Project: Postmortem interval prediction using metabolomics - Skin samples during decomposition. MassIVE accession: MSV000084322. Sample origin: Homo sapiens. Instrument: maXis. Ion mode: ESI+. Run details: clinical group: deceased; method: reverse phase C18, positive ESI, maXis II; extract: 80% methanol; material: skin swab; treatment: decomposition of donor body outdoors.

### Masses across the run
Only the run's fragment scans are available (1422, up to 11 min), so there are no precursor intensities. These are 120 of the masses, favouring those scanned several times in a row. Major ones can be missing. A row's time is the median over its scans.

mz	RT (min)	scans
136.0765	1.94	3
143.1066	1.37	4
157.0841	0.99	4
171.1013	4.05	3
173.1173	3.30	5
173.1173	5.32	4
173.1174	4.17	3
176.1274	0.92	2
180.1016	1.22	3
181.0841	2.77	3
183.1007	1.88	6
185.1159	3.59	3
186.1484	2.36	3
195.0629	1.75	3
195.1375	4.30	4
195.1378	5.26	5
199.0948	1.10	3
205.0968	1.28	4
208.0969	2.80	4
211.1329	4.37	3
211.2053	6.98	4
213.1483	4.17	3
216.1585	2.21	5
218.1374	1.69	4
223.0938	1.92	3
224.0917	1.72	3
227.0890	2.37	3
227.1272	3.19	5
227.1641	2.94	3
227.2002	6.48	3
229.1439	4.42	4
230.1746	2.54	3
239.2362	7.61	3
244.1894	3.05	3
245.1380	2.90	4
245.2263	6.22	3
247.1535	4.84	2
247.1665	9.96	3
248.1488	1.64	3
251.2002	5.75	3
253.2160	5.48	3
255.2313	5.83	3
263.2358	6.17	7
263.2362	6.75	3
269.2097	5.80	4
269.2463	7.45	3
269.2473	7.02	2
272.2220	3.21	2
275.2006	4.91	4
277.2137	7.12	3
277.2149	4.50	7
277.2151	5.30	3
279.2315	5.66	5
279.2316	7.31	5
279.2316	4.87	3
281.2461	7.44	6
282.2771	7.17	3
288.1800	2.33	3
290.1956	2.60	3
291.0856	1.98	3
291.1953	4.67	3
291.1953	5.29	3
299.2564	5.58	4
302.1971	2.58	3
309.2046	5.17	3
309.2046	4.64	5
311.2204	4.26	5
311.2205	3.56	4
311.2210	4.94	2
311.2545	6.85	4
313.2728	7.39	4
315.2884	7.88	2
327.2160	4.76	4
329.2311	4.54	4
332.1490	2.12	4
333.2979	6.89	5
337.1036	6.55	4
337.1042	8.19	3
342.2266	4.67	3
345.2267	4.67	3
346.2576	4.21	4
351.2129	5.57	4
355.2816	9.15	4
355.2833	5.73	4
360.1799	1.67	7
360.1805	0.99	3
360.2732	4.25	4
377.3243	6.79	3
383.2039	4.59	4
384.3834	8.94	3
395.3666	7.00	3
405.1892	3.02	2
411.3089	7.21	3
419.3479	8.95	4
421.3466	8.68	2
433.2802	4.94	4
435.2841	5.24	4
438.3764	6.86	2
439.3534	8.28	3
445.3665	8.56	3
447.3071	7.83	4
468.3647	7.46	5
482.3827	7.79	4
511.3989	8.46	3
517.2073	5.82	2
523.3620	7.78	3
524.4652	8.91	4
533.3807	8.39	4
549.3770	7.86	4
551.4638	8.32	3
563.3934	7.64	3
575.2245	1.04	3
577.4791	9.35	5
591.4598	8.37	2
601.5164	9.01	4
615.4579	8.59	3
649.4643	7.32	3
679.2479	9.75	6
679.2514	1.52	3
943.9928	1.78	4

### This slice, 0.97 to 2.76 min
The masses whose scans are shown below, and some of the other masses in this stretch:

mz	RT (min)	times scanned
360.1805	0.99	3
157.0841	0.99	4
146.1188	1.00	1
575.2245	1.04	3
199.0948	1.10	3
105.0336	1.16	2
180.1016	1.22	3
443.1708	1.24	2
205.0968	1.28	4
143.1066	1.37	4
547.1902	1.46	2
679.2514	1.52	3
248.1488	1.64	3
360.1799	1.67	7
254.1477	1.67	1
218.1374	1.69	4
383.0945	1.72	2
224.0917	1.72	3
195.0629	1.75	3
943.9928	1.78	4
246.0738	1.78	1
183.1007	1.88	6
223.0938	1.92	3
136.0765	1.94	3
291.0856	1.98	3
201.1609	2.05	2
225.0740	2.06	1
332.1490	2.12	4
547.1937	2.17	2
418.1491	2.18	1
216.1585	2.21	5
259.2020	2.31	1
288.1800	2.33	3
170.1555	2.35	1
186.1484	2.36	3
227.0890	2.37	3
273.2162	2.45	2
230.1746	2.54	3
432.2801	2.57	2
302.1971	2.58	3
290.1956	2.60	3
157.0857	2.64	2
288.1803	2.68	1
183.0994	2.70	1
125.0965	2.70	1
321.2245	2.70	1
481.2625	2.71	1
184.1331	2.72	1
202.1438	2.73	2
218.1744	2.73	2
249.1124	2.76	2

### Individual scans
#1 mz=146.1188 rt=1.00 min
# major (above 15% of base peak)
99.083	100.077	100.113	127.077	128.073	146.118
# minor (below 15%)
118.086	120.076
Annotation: Ion formula C7H16NO2+; adduct and structure open. Confidence 1.00.
Peak formulas, by exact mass:
100.077: C5H10NO+ loss of C2H6O
100.113: C6H14N+ loss of CH2O2
118.086: C5H12NO2+ loss of C2H4
146.118: C7H16NO2+ precursor

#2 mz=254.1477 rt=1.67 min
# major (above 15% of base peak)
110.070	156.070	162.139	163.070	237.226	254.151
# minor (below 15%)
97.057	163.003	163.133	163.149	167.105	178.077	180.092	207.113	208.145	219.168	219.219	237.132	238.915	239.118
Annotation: Losses from the precursor: CH2O2 to 208.145.

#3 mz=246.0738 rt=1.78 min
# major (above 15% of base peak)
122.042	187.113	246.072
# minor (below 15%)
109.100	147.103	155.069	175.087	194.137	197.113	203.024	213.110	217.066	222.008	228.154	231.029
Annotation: Best ion formula, uncertain: C11H13NNaO4+. This ion alone may not settle the call.

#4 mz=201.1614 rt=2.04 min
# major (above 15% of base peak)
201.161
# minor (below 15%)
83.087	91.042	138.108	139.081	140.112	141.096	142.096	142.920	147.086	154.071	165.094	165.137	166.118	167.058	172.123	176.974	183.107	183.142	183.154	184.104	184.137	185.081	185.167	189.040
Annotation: Losses from the precursor: NH3 to 184.137. By mass alone: 83.087 C6H11+.

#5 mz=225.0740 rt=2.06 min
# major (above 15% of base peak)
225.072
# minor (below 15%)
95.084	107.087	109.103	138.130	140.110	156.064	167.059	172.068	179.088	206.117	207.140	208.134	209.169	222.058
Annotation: Unassigned.

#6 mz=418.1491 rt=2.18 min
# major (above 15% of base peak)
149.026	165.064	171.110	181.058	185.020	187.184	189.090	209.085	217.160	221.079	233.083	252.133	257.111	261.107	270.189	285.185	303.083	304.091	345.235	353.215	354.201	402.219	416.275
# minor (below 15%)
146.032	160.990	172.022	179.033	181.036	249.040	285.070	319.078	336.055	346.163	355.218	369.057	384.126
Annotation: Best ion formula, uncertain: C21H24NO8+.

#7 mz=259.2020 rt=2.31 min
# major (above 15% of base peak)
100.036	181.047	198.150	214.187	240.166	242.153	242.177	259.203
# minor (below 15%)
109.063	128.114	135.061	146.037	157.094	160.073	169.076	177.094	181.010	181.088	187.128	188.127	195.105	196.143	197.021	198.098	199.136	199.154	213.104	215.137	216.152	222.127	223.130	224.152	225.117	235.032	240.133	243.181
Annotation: Best ion formula, uncertain: C13H27N2O3+. A better scan would help confirm this.

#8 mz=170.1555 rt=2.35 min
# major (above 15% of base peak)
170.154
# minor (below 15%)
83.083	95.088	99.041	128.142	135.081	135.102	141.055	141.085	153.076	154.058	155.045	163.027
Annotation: Best ion formula, uncertain: C10H20NO+. Possibly formed in the source.

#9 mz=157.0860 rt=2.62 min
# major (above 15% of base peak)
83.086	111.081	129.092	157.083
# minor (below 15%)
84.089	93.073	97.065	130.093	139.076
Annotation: Ion formula C8H13O3+; adduct and structure open. Confidence 1.00.
Peak formulas, by exact mass:
83.086: C6H11+ loss of C2H2O3
97.065: C6H9O+ loss of C2H4O2
111.081: C7H11O+ loss of CH2O2
129.092: C7H13O2+ loss of CO
139.076: C8H11O2+ loss of H2O

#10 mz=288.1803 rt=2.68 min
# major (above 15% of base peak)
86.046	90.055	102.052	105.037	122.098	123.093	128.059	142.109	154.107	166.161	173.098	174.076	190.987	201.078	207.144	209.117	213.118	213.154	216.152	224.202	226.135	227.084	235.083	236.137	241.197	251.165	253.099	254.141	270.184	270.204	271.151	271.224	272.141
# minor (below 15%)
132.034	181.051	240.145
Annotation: By mass alone: 123.093 C7H11N2+, 122.098 C8H12N+, 90.055 C3H8NO2+. Ranked ion formulas (unconfirmed): C14H26NO5+ 0.30.

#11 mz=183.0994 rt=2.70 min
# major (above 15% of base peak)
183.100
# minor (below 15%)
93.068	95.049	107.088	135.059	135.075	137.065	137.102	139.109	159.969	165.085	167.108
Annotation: Best ion formula, uncertain: C10H15O3+. A better scan would help confirm this.

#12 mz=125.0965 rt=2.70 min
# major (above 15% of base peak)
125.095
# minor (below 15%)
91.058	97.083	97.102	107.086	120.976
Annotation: Ion C8H13O+, likely [M+H]+ of C8H12O; structure open. Confidence 0.81.
Peak formulas, by exact mass:
97.102: C7H13+ loss of CO
107.086: C8H11+ loss of H2O
125.095: C8H13O+ precursor
Ranked candidates for C8H12O [M+H]+:
1-(1,2-dimethyl-3-methylidenecyclopropyl)ethanone, C=C1C(C)C1(C)C(C)=O: 0.18
5-Methyl-3-methylene-5-hexen-2-one, C=C(C)CC(=C)C(C)=O: 0.05
4-methylhepta-4,6-dien-2-one, C=CC=C(C)CC(C)=O: 0.04
2,3,4-trimethylcyclopent-2-en-1-one, CC1=C(C)C(C)CC1=O: 0.03
none of these: 0.70

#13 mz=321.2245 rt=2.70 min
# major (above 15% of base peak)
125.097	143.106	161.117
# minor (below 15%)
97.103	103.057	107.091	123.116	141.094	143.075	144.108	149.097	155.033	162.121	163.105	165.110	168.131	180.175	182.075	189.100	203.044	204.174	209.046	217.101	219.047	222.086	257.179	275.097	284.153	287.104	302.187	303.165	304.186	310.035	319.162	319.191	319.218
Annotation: Ion formula C16H33O6+; adduct and structure open. A better scan would help confirm this. Confidence 0.96.
Peak formulas, by exact mass:
123.116: C9H15+
125.097: C8H13O+
143.106: C8H15O2+ loss of C8H18O4
149.097: C10H13O+
161.117: C8H17O3+ loss of C8H16O3

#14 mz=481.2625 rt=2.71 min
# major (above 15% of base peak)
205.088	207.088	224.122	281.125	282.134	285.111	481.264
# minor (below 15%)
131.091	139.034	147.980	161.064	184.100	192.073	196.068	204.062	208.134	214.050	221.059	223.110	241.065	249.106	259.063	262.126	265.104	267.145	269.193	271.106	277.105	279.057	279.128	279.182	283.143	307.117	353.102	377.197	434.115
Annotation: Best ion formula, uncertain: C20H42NaO11+. This ion alone may not settle the call.

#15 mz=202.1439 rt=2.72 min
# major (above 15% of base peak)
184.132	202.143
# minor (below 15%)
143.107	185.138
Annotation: Ion C10H20NO3+, likely [M+H]+ of C10H19NO3; structure open. Confidence 0.75.
Peak formulas, by exact mass:
184.132: C10H18NO2+ loss of H2O
202.143: C10H20NO3+ precursor
Ranked candidates for C10H19NO3 [M+H]+:
9-(methylamino)-9-oxononanoic acid, CNC(=O)CCCCCCCC(=O)O: 0.31
none of these: 0.69

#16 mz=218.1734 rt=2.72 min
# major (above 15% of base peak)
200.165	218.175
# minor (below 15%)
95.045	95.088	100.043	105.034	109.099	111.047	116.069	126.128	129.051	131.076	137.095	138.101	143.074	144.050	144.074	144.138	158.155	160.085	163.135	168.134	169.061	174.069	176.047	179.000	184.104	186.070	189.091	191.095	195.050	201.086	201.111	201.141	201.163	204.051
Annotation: Best ion formula, uncertain: C11H24NO3+.

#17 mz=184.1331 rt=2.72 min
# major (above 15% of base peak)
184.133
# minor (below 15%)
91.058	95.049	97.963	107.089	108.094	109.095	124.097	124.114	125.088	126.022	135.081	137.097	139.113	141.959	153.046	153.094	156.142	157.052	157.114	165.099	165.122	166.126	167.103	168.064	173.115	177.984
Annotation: Ion formula C10H18NO2+; adduct and structure open.

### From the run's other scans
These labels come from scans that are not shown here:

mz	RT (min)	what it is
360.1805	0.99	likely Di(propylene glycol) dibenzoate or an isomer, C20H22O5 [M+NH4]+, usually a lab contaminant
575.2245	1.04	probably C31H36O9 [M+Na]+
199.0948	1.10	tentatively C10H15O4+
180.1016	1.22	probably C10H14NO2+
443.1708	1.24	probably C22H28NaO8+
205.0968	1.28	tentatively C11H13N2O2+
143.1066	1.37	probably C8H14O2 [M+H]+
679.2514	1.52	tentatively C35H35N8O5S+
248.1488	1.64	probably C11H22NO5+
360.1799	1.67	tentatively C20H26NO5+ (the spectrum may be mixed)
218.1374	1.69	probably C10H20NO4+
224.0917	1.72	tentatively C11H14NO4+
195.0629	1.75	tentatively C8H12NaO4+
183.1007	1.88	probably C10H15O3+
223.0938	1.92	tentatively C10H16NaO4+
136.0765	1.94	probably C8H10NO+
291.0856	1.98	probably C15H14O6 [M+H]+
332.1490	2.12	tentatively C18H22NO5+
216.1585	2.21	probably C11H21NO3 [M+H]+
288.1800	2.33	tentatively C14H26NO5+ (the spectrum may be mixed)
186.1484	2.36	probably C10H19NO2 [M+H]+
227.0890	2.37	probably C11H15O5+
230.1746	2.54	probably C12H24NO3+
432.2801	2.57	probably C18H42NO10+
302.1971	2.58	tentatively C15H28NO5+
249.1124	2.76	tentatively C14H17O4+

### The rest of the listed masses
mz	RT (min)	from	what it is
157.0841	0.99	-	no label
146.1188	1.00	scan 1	C7H16NO2+
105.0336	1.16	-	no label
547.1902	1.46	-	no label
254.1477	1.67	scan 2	no label
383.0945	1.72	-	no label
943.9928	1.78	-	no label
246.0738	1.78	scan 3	tentatively C11H13NNaO4+
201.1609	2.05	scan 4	no label
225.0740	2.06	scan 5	no label
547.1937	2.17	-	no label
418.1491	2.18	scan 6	tentatively C21H24NO8+
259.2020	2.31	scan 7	tentatively C13H27N2O3+
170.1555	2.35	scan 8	tentatively C10H20NO+
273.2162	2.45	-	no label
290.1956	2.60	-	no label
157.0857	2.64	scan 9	C8H13O3+
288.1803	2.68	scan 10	no label
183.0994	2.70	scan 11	tentatively C10H15O3+
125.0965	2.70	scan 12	probably C8H12O [M+H]+
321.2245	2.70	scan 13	probably C16H33O6+
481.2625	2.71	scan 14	tentatively C20H42NaO11+
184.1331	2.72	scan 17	probably C10H18NO2+
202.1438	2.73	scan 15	probably C10H19NO3 [M+H]+
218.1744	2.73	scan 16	tentatively C11H24NO3+